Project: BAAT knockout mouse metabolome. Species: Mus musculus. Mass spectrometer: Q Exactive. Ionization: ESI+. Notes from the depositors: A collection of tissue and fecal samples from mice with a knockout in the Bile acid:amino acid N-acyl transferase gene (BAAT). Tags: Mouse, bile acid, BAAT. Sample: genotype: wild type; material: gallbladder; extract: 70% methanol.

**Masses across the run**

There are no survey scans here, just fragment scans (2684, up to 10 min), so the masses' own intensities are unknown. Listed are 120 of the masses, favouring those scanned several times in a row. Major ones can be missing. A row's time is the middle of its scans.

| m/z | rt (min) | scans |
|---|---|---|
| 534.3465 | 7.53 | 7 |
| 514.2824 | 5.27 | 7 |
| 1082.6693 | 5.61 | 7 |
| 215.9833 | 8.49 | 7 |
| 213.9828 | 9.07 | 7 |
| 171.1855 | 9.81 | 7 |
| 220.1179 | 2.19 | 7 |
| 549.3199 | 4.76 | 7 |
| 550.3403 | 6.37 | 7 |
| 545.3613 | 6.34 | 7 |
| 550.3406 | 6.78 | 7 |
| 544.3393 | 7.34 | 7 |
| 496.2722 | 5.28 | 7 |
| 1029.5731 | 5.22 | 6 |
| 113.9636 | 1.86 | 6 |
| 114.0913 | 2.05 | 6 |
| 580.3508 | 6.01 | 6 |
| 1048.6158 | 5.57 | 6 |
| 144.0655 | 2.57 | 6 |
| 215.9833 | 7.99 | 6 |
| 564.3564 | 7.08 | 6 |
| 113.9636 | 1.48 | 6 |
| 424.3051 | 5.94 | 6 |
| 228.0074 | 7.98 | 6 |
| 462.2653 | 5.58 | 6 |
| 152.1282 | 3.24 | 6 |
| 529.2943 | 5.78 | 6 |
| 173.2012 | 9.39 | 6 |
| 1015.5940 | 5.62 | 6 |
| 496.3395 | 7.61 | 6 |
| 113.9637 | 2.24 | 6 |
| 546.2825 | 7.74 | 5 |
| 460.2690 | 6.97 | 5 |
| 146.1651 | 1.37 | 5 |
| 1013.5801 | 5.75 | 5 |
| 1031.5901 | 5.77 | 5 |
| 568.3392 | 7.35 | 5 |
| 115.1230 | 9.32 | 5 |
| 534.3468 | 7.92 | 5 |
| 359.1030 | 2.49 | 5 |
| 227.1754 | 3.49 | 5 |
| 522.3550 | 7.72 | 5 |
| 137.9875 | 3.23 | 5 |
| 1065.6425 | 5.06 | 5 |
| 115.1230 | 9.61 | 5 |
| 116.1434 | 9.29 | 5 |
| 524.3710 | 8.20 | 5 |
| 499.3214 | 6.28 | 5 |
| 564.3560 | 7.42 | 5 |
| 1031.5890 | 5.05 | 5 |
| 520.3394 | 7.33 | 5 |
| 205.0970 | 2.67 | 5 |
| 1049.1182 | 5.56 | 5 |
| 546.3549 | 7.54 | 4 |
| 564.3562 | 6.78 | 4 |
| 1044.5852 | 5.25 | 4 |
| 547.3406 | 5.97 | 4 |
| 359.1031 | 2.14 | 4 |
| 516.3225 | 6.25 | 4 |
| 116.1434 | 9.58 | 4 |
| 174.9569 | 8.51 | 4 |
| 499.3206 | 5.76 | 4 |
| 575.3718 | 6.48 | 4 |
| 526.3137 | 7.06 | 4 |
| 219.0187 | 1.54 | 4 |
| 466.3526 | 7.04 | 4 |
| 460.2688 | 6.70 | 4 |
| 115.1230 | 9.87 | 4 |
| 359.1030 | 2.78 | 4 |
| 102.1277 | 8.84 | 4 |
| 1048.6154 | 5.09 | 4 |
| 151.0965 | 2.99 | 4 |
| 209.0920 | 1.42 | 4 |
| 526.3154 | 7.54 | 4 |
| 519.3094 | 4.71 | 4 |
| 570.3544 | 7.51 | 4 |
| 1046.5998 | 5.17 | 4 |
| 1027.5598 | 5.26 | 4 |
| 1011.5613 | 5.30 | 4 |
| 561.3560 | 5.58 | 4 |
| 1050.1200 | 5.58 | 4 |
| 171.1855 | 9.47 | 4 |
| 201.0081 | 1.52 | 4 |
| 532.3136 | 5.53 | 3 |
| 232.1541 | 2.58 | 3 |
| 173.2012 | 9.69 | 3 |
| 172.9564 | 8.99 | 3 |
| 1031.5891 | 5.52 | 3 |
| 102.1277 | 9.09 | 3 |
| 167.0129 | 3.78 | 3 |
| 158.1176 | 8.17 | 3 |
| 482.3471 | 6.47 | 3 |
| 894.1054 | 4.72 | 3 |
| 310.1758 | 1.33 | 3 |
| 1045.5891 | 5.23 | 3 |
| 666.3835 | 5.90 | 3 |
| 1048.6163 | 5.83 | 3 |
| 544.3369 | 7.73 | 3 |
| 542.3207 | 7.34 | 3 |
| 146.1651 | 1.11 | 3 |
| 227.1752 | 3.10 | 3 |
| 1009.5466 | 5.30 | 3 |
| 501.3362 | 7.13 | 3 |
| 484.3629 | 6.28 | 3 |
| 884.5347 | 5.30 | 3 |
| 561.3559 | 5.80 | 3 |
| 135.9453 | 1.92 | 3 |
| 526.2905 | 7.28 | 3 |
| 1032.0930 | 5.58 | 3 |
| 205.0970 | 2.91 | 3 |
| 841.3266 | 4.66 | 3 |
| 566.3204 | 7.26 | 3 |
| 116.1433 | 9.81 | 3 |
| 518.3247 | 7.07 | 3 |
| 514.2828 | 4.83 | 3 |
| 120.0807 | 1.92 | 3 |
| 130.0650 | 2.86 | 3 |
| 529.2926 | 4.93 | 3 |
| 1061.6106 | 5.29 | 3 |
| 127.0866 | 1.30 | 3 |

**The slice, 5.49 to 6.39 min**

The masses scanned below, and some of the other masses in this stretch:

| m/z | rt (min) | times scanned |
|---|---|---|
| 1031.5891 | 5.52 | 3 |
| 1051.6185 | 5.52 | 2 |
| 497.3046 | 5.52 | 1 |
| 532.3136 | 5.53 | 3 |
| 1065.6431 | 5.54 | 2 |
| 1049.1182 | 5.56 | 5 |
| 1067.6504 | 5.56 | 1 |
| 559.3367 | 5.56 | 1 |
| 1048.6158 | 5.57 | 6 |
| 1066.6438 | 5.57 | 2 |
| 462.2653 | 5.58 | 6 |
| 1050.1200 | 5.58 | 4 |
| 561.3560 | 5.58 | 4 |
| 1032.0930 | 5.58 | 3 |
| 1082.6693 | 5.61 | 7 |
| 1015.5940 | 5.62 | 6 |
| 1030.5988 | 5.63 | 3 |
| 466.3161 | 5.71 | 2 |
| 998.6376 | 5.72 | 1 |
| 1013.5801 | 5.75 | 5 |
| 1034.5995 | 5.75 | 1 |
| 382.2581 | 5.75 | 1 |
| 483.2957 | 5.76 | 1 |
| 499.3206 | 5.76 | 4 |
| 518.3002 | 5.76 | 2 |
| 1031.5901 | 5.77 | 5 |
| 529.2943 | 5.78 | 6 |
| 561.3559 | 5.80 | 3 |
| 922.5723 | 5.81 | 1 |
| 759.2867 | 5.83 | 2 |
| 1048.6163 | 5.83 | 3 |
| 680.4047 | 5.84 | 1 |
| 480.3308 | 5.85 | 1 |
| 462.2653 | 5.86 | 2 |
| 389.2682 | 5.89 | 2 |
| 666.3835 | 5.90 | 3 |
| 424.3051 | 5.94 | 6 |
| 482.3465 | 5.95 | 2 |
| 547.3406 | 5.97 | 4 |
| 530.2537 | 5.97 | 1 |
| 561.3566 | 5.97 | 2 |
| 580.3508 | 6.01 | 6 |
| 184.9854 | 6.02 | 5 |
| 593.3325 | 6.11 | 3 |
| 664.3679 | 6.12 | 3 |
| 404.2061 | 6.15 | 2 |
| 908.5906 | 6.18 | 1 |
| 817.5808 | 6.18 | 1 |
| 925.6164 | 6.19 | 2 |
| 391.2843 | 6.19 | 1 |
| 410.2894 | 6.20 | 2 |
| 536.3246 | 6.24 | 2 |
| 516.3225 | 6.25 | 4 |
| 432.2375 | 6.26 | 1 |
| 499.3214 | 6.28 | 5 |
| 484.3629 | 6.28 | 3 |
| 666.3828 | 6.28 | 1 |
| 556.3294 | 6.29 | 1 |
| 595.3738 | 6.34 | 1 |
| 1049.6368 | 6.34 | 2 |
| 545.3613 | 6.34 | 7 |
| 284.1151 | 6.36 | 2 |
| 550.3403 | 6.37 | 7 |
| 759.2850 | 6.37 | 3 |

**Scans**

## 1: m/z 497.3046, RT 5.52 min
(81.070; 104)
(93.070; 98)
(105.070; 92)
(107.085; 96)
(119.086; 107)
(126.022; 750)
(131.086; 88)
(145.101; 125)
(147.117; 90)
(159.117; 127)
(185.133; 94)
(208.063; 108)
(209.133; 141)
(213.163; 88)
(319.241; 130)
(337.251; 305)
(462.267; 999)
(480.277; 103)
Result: Composition C26H45N2O5S+; not identified further. Likely class: Steroids and steroid derivatives.
Peak formulas, by exact mass: 81.070 C6H9+; 93.070 C7H9+; 105.070 C8H9+; 107.085 C8H11+; 119.086 C9H11+; 126.022 C2H8NO3S+; 131.086 C10H11+; 145.101 C11H13+; 147.117 C11H15+; 159.117 C12H15+; 185.133 C14H17+; 208.063 C7H14NO4S+; 209.133 C16H17+; 213.163 C16H21+; 462.267 C26H40NO4S+ (loss of H2O + NH3); 480.277 C26H42NO5S+ (loss of NH3)
Structure candidates for C26H41NO5S [M+NH4]+, most likely first: CC(CCC(=O)NCCS(=O)(=O)O)C1CCC2C3C=CC4CC(=O)CCC4(C)C3CCC12C (in silico) 0.10; CC(CCC(=O)NCCS(=O)(=O)O)C1CCC2C3C(=O)CC4CC=CCC4(C)C3CCC12C (in silico) 0.04; not listed 0.86

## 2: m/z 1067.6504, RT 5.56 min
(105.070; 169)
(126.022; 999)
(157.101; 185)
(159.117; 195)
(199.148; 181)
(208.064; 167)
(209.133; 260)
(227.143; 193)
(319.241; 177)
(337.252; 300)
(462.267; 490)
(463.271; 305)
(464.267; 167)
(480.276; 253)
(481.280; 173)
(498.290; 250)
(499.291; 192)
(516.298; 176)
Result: Tentatively CC(CCC(=O)NCC(=O)NCC(=O)O)C1CCC2C3C(O)CC4CC(O)CCC4(C)C3CC(O)C12C or a related isomer (C28H46N2O7, [2M+Na]+). Another ion of the same compound would help confirm this.
Peak formulas, by exact mass: 105.070 C8H9+; 157.101 C12H13+; 159.117 C12H15+; 199.148 C15H19+; 209.133 C16H17+; 227.143 C16H19O+; 319.241 C24H31+; 337.252 C24H33O+; 464.267 C29H35N3NaO+; 480.276 C20H43NNaO10+

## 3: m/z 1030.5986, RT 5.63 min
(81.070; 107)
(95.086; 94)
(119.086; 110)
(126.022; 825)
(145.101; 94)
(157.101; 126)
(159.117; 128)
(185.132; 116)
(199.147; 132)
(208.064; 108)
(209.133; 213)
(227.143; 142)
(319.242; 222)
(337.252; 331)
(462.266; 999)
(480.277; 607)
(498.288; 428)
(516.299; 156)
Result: By mass alone: 159.117 C12H15+, 157.101 C12H13+, 145.101 C11H13+, 119.086 C9H11+, 95.086 C7H11+, 81.070 C6H9+.

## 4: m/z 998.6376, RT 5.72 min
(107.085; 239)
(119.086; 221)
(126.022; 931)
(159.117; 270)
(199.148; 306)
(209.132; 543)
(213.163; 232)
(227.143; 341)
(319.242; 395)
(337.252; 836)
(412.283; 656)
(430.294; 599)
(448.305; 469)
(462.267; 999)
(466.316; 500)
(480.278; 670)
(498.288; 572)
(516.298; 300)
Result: Tentative composition C54H88N5O12+. Another ion of the same compound would help confirm this.
Peak formulas, by exact mass: 107.085 C8H11+; 119.086 C9H11+; 159.117 C12H15+; 199.148 C15H19+; 209.132 C16H17+; 213.163 C16H21+; 227.143 C16H19O+; 319.242 C24H31+; 337.252 C24H33O+; 430.294 C26H40NO4+

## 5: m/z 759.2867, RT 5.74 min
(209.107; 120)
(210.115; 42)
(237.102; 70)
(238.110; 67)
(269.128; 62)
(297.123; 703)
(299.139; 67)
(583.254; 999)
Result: Mass differences fit C6H8O6 to 583.254. Tentative formulas, best first: C39H43N4O12+ 0.09.

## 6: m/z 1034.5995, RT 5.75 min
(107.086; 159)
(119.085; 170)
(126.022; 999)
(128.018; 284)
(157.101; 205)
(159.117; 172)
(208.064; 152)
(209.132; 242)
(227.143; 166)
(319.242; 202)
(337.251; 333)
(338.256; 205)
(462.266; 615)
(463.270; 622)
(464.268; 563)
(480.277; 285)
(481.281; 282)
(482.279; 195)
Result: By mass alone: 159.117 C12H15+, 157.101 C12H13+, 119.085 C9H11+, 107.086 C8H11+.

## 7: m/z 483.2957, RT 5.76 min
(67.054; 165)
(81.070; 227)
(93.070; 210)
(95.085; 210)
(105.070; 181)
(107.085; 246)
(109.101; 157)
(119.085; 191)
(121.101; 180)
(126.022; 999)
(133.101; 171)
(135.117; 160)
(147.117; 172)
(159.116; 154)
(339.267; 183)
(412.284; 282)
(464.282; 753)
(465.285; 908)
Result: Mass differences fit H2O to 465.285. By mass alone: 159.116 C12H15+, 147.117 C11H15+, 135.117 C10H15+, 133.101 C10H13+, 121.101 C9H13+, 119.085 C9H11+, 109.101 C8H13+, 107.085 C8H11+, 105.070 C8H9+, 95.085 C7H11+, 93.070 C7H9+, 81.070 C6H9+, 67.054 C5H7+.

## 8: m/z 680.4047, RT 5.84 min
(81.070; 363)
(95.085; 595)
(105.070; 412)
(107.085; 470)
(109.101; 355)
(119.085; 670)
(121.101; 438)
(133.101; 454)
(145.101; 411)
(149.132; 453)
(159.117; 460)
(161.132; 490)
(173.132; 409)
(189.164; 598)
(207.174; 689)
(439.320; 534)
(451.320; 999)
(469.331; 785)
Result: By mass alone: 173.132 C13H17+, 161.132 C12H17+, 159.117 C12H15+, 149.132 C11H17+, 145.101 C11H13+, 133.101 C10H13+, 121.101 C9H13+, 119.085 C9H11+, 109.101 C8H13+, 107.085 C8H11+, 105.070 C8H9+, 95.085 C7H11+, 81.070 C6H9+. Tentative formulas, best first: C42H54N3O5+ 0.09.

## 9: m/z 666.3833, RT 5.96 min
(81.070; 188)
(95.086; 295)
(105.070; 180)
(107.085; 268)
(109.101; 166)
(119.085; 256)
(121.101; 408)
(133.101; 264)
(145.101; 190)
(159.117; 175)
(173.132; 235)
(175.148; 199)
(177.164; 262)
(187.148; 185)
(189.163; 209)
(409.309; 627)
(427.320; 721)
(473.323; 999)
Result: Likely formula C35H52O11 ([M+NH4]+, ion C35H56NO11+).
Peak formulas, by exact mass: 81.070 C6H9+; 95.086 C7H11+; 105.070 C8H9+; 107.085 C8H11+; 109.101 C8H13+; 119.085 C9H11+; 121.101 C9H13+; 133.101 C10H13+; 145.101 C11H13+; 159.117 C12H15+; 173.132 C13H17+; 175.148 C13H19+; 177.164 C13H21+; 187.148 C14H19+; 189.163 C14H21+; 409.309 C28H41O2+; 427.320 C28H43O3+

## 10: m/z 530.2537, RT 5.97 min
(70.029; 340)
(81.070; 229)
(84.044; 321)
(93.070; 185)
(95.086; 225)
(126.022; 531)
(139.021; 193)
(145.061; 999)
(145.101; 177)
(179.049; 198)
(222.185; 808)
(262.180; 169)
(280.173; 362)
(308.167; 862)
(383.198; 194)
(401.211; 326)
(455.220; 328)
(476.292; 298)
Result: Mass differences fit C5H7NO3 to 401.211. By mass alone: 145.101 C11H13+, 145.061 C5H9N2O3+, 95.086 C7H11+, 93.070 C7H9+, 84.044 C4H6NO+, 81.070 C6H9+, 70.029 C3H4NO+. Possible markers: 84.044 (glutamate or glutamine fragment). Tentative formulas, best first: C24H40N3O8S+ 0.12.

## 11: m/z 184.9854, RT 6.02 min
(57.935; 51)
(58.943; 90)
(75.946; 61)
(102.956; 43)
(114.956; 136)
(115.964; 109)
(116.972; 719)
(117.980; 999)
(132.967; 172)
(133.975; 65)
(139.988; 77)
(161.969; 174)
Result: Likely inorganic or metal-containing ion.

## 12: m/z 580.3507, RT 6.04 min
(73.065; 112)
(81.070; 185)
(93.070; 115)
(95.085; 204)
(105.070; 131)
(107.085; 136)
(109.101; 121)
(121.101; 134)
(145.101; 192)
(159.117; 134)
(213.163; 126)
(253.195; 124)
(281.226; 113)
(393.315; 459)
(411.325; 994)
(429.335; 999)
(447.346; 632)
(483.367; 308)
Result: Likely formula C28H50O9S ([M+NH4]+, ion C28H54NO9S+).

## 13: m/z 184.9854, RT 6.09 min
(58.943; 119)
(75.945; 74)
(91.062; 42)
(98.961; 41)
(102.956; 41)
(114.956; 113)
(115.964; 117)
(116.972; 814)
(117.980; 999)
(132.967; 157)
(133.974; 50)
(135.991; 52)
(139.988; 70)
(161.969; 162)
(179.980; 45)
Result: Likely inorganic or metal-containing ion.

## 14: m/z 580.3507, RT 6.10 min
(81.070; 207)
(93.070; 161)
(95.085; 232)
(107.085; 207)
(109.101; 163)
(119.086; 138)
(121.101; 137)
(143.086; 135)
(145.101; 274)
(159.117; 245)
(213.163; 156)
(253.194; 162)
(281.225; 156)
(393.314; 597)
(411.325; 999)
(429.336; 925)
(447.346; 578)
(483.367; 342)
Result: Likely formula C28H50O9S ([M+NH4]+, ion C28H54NO9S+). Likely class: Steroids and steroid derivatives.
Peak formulas, by exact mass: 81.070 C6H9+; 93.070 C7H9+; 95.085 C7H11+; 107.085 C8H11+; 109.101 C8H13+; 119.086 C9H11+; 121.101 C9H13+; 143.086 C11H11+; 145.101 C11H13+; 159.117 C12H15+; 213.163 C16H21+; 253.194 C19H25+; 281.225 C21H29+; 483.367 C28H51O6+ (loss of H3NO3S)

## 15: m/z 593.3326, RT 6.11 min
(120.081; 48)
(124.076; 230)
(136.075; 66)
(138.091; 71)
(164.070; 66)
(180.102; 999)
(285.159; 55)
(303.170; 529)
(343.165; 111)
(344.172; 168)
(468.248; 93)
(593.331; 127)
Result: Likely Urobilinogen, CCC1=C(C)C(Cc2[nH]c(Cc3[nH]c(CC4NC(=O)C(C)=C4CC)c(C)c3CCC(=O)O)c(CCC(=O)O)c2C)NC1=O (C33H44N4O6, [M+H]+). Likely class: Tetrapyrroles and derivatives.
Peak formulas, by exact mass: 120.081 C8H10N+; 124.076 C7H10NO+; 136.075 C8H10NO+; 138.091 C8H12NO+; 164.070 C9H10NO2+; 180.102 C10H14NO2+; 285.159 C17H21N2O2+; 303.170 C17H23N2O3+; 343.165 C19H23N2O4+; 344.172 C19H24N2O4+•; 468.248 C26H34N3O5+; 593.331 C33H45N4O6+ (precursor)
Structure candidates for C33H44N4O6 [M+H]+, most likely first: Urobilinogen, CCC1=C(C)C(Cc2[nH]c(Cc3[nH]c(CC4NC(=O)C(C)=C4CC)c(C)c3CCC(=O)O)c(CCC(=O)O)c2C)NC1=O 0.71; CCC1=C(C)C(Cc2[nH]c(Cc3[nH]c(CC4NC(=O)C(CC)=C4C)c(C)c3CCC(=O)O)c(CCC(=O)O)c2C)NC1=O 0.06; not listed 0.23

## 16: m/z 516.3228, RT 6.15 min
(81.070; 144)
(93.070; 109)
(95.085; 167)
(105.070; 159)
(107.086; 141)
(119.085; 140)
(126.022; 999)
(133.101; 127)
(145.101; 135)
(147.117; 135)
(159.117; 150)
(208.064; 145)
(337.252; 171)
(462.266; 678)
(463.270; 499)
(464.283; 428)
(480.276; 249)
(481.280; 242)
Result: By mass alone: 159.117 C12H15+, 147.117 C11H15+, 145.101 C11H13+, 133.101 C10H13+, 119.085 C9H11+, 107.086 C8H11+, 105.070 C8H9+, 95.085 C7H11+, 93.070 C7H9+, 81.070 C6H9+.

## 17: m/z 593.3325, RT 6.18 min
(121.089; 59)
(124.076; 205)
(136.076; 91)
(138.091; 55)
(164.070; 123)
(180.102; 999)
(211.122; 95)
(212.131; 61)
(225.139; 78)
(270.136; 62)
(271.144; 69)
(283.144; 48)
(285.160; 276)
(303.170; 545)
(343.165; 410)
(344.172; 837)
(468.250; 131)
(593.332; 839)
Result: [M+H]+ of C33H44N4O6; best candidate, uncertain: Urobilinogen, CCC1=C(C)C(Cc2[nH]c(Cc3[nH]c(CC4NC(=O)C(C)=C4CC)c(C)c3CCC(=O)O)c(CCC(=O)O)c2C)NC1=O. Likely class: Tetrapyrroles and derivatives.
Peak formulas, by exact mass: 124.076 C7H10NO+; 136.076 C8H10NO+; 138.091 C8H12NO+; 164.070 C9H10NO2+; 180.102 C10H14NO2+; 211.122 C14H15N2+; 225.139 C15H17N2+; 271.144 C16H19N2O2+; 283.144 C17H19N2O2+; 285.160 C17H21N2O2+; 303.170 C17H23N2O3+; 343.165 C19H23N2O4+; 344.172 C19H24N2O4+•; 468.250 C26H34N3O5+; 593.332 C33H45N4O6+ (precursor)
Structure candidates for C33H44N4O6 [M+H]+, most likely first: Urobilinogen, CCC1=C(C)C(Cc2[nH]c(Cc3[nH]c(CC4NC(=O)C(C)=C4CC)c(C)c3CCC(=O)O)c(CCC(=O)O)c2C)NC1=O 0.69; CCC1=C(C)C(Cc2[nH]c(Cc3[nH]c(CC4NC(=O)C(CC)=C4C)c(C)c3CCC(=O)O)c(CCC(=O)O)c2C)NC1=O 0.06; not listed 0.25

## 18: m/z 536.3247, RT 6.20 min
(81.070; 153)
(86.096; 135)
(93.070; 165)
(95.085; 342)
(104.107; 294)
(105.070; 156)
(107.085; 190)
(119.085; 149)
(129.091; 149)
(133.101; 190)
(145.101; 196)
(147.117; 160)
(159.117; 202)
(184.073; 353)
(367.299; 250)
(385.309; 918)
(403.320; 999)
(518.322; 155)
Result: By mass alone: 159.117 C12H15+, 147.117 C11H15+, 145.101 C11H13+, 133.101 C10H13+, 129.091 C7H13O2+, 119.085 C9H11+, 107.085 C8H11+, 105.070 C8H9+, 104.107 C5H14NO+, 95.085 C7H11+, 93.070 C7H9+, 86.096 C5H12N+, 81.070 C6H9+. Possible markers: 104.107 (choline). Tentative formulas, best first: C26H52NO6P2+ 0.10.

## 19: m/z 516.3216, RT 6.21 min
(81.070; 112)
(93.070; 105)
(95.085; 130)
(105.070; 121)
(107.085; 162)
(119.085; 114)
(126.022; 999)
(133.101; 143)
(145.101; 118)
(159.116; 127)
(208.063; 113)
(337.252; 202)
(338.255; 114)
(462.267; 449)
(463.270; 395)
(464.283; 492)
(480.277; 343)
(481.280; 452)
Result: By mass alone: 159.116 C12H15+, 145.101 C11H13+, 133.101 C10H13+, 119.085 C9H11+, 107.085 C8H11+, 105.070 C8H9+, 95.085 C7H11+, 93.070 C7H9+, 81.070 C6H9+.

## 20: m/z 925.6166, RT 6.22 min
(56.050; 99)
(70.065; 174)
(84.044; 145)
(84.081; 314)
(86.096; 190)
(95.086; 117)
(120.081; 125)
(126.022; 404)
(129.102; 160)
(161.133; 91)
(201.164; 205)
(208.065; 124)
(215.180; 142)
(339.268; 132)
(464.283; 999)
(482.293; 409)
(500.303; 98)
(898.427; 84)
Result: By mass alone: 161.133 C12H17+, 129.102 C6H13N2O+, 120.081 C8H10N+, 95.086 C7H11+, 86.096 C5H12N+, 84.081 C5H10N+, 84.044 C4H6NO+, 70.065 C4H8N+, 56.050 C3H6N+. Possible markers: 86.096 (leucine or isoleucine immonium), 84.081 (lysine or pipecolate immonium), 70.065 (proline immonium).

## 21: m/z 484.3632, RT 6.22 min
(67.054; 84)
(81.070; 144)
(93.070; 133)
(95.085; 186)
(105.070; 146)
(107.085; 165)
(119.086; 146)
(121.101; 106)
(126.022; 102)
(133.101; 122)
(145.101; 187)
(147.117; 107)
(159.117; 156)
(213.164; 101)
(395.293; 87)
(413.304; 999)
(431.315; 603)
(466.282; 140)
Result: Likely formula C27H46O6 ([M+NH4]+, ion C27H50NO6+). Likely class: Steroids and steroid derivatives.
Peak formulas, by exact mass: 67.054 C5H7+; 81.070 C6H9+; 93.070 C7H9+; 95.085 C7H11+; 105.070 C8H9+; 107.085 C8H11+; 119.086 C9H11+; 121.101 C9H13+; 133.101 C10H13+; 145.101 C11H13+; 147.117 C11H15+; 159.117 C12H15+; 213.164 C16H21+; 395.293 C27H39O2+; 413.304 C27H41O3+; 431.315 C27H43O4+ (loss of 2 H2O + NH3)
Structure candidates for C27H46O6 [M+NH4]+, most likely first: CC(CCC(O)C(C)C(=O)O)C1CCC2C3C(O)CC4CC(O)CCC4(C)C3CC(O)C12C 0.16; CC(CCCC(CO)C(=O)O)C1CCC2C3C(O)CC4CC(O)CCC4(C)C3CC(O)C12C 0.15; CC(CC(O)CC(C)C1CCC2C3C(O)CC4CC(O)CCC4(C)C3CC(O)C12C)C(=O)O 0.09; CC(CCCC(C)C1CCC2C3C(O)C(O)C4CC(O)CCC4(C)C3CC(O)C12C)C(=O)O 0.04; CC(CCC(O)C(C)C1CCC2C3C(O)CC4CC(O)CCC4(C)C3CC(O)C12C)C(=O)O 0.03; not listed 0.53

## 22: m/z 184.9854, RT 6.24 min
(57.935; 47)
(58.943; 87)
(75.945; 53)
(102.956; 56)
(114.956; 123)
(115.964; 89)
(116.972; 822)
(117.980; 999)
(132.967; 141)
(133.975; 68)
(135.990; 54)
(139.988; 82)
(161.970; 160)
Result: Likely inorganic or metal-containing ion.

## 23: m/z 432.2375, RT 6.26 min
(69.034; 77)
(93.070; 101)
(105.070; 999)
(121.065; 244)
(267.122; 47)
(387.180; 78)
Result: Tentative composition C24H34NO6+.
Peak formulas, by exact mass: 69.034 C4H5O+; 93.070 C7H9+; 105.070 C8H9+; 121.065 C8H9O+; 267.122 C14H19O5+; 387.180 C22H27O6+ (loss of C2H7N)

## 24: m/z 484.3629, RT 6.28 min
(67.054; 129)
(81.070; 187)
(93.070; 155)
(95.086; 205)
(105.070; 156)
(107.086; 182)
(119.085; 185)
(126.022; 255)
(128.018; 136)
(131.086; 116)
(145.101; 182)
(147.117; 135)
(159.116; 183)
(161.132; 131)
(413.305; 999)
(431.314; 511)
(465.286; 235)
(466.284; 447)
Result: Likely formula C27H46O6 ([M+NH4]+, ion C27H50NO6+). Likely class: Steroids and steroid derivatives.
Peak formulas, by exact mass: 67.054 C5H7+; 81.070 C6H9+; 93.070 C7H9+; 95.086 C7H11+; 105.070 C8H9+; 107.086 C8H11+; 119.085 C9H11+; 131.086 C10H11+; 145.101 C11H13+; 147.117 C11H15+; 159.116 C12H15+; 161.132 C12H17+; 413.305 C27H41O3+; 431.314 C27H43O4+ (loss of 2 H2O + NH3)
Structure candidates for C27H46O6 [M+NH4]+, most likely first: CCC1C(O)C2C(CC(O)C3(C)C(C(C)CC(CO)C(=O)O)CCC23)C2(C)CCC(O)CC12 0.12; CC(CCC(O)C(C)C(=O)O)C1CCC2C3C(O)CC4CC(O)CCC4(C)C3CC(O)C12C 0.09; CC(CCC(=O)OCC(O)CO)C1CCC2C3CCC4CC(O)CCC4(C)C3CC(O)C12C (in silico) 0.05; CC(CCC(O)C(C)C(=O)O)C1CCC2C3CC(O)C4CC(O)CCC4(C)C3CC(O)C12C 0.04; not listed 0.70

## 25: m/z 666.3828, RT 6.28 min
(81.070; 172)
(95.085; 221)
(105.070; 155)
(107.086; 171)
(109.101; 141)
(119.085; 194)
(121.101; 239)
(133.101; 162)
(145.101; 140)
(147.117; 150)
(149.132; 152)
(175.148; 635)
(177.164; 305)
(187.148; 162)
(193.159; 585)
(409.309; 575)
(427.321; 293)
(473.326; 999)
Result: Likely formula C35H52O11 ([M+NH4]+, ion C35H56NO11+).
Peak formulas, by exact mass: 81.070 C6H9+; 95.085 C7H11+; 105.070 C8H9+; 107.086 C8H11+; 109.101 C8H13+; 119.085 C9H11+; 121.101 C9H13+; 133.101 C10H13+; 145.101 C11H13+; 147.117 C11H15+; 149.132 C11H17+; 175.148 C13H19+; 177.164 C13H21+; 187.148 C14H19+; 193.159 C13H21O+; 409.309 C28H41O2+; 427.321 C28H43O3+; 473.326 C29H45O5+

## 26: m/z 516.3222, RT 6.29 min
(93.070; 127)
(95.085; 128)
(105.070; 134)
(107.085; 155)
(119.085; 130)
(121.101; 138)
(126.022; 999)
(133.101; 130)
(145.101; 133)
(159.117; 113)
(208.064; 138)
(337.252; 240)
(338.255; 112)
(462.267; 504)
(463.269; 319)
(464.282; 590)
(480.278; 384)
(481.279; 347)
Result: By mass alone: 159.117 C12H15+, 145.101 C11H13+, 133.101 C10H13+, 121.101 C9H13+, 119.085 C9H11+, 107.085 C8H11+, 105.070 C8H9+, 95.085 C7H11+, 93.070 C7H9+.

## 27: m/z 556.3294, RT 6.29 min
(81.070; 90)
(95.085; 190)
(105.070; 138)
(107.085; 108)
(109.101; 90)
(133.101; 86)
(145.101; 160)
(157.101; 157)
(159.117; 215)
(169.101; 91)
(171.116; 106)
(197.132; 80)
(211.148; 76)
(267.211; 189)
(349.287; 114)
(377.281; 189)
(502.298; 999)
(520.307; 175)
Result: Likely formula C29H49NO7S ([M+H]+, ion C29H50NO7S+). Likely class: Steroids and steroid derivatives.
Peak formulas, by exact mass: 81.070 C6H9+; 95.085 C7H11+; 105.070 C8H9+; 107.085 C8H11+; 109.101 C8H13+; 133.101 C10H13+; 145.101 C11H13+; 157.101 C12H13+; 159.117 C12H15+; 169.101 C13H13+; 171.116 C13H15+; 197.132 C15H17+; 211.148 C16H19+; 267.211 C20H27+; 349.287 C26H37+; 502.298 C29H44NO4S+ (loss of 3 H2O); 520.307 C29H46NO5S+ (loss of 2 H2O)

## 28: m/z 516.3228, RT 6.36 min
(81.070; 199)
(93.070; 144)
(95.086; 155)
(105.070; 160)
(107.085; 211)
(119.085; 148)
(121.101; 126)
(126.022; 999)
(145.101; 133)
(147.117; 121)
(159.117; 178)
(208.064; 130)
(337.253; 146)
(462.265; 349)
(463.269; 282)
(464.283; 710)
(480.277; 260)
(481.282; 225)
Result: By mass alone: 159.117 C12H15+, 147.117 C11H15+, 145.101 C11H13+, 121.101 C9H13+, 119.085 C9H11+, 107.085 C8H11+, 105.070 C8H9+, 95.086 C7H11+, 93.070 C7H9+, 81.070 C6H9+.

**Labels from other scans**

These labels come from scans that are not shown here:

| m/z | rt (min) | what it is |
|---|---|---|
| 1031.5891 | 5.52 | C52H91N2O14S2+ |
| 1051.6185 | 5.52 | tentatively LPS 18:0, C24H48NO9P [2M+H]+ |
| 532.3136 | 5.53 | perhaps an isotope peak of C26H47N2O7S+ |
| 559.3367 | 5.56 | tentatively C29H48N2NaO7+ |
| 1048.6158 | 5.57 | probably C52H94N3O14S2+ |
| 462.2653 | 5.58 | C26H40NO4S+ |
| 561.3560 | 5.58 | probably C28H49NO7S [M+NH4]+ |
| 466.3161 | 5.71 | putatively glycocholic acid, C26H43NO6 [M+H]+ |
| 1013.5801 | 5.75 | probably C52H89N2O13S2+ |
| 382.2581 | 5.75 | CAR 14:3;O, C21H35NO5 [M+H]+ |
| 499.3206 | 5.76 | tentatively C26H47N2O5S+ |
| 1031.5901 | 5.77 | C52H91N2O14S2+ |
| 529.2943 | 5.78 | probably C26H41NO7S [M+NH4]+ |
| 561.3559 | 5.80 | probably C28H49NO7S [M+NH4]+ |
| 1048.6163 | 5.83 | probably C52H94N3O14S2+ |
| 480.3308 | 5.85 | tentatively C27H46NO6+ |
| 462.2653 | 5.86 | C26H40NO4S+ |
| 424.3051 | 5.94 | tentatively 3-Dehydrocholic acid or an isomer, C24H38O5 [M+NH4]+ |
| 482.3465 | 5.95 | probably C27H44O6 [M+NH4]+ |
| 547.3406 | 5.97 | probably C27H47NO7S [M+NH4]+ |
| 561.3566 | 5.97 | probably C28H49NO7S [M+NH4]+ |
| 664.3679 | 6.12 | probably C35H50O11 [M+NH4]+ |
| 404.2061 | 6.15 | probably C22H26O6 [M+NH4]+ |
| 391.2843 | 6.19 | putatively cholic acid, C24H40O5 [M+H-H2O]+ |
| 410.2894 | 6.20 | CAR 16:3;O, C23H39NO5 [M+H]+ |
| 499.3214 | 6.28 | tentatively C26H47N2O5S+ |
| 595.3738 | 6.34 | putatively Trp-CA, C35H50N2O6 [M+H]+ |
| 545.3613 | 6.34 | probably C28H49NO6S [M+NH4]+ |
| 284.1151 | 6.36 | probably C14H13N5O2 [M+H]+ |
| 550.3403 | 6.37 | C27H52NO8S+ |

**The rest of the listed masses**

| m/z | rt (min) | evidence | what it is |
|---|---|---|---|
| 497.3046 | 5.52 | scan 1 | C26H45N2O5S+ |
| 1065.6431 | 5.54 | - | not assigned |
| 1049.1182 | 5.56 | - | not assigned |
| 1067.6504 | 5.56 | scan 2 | tentatively CC(CCC(=O)NCC(=O)NCC(=O)O)C1CCC2C3C(O)CC4CC(O)CCC4(C)C3CC(O)C12C or an isomer, C28H46N2O7 [2M+Na]+ |
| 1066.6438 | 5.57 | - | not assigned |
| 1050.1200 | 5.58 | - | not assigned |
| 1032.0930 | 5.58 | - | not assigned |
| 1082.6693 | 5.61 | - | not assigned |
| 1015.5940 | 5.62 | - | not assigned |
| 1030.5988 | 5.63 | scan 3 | not assigned |
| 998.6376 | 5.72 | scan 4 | tentatively C54H88N5O12+ |
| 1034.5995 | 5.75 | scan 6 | not assigned |
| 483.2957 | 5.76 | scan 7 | not assigned |
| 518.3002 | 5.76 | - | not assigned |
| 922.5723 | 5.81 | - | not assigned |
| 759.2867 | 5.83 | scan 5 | not assigned |
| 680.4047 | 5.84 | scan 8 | not assigned |
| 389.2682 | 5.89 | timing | probably [M+H-H2O]+ of the molecule that gives 424.3051 (tentatively 3-Dehydrocholic acid or an isomer) |
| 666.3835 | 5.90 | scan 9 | probably C35H52O11 [M+NH4]+ |
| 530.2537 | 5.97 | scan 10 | not assigned |
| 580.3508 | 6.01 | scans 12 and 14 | probably C28H50O9S [M+NH4]+ |
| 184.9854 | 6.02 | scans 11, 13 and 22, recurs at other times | probably an inorganic or metal-containing ion (perhaps background, or a peak's tail) |
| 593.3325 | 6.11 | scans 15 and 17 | likely Urobilinogen, C33H44N4O6 [M+H]+ |
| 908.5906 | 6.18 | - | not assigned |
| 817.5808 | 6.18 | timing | probably [2M+H]+ of the molecule that gives 391.2843 (putatively cholic acid) |
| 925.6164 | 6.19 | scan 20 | not assigned |
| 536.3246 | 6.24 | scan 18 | not assigned |
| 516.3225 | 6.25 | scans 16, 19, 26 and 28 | not assigned |
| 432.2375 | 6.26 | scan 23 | tentatively C24H34NO6+ |
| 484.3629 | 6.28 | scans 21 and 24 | probably C27H46O6 [M+NH4]+ |
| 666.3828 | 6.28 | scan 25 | probably C35H52O11 [M+NH4]+ |
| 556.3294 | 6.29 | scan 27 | probably C29H49NO7S [M+H]+ |
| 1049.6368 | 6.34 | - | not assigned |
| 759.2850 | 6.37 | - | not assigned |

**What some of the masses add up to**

- At 5.94 min, 2 masses probably come from one molecule, tentatively 3-Dehydrocholic acid or an isomer (C24H38O5): 424.3051 [M+NH4]+ and 389.2682 [M+H-H2O]+.
- At 6.19 min, 2 masses probably come from one molecule, putatively cholic acid (C24H40O5): 391.2843 [M+H-H2O]+ and 817.5808 [2M+H]+.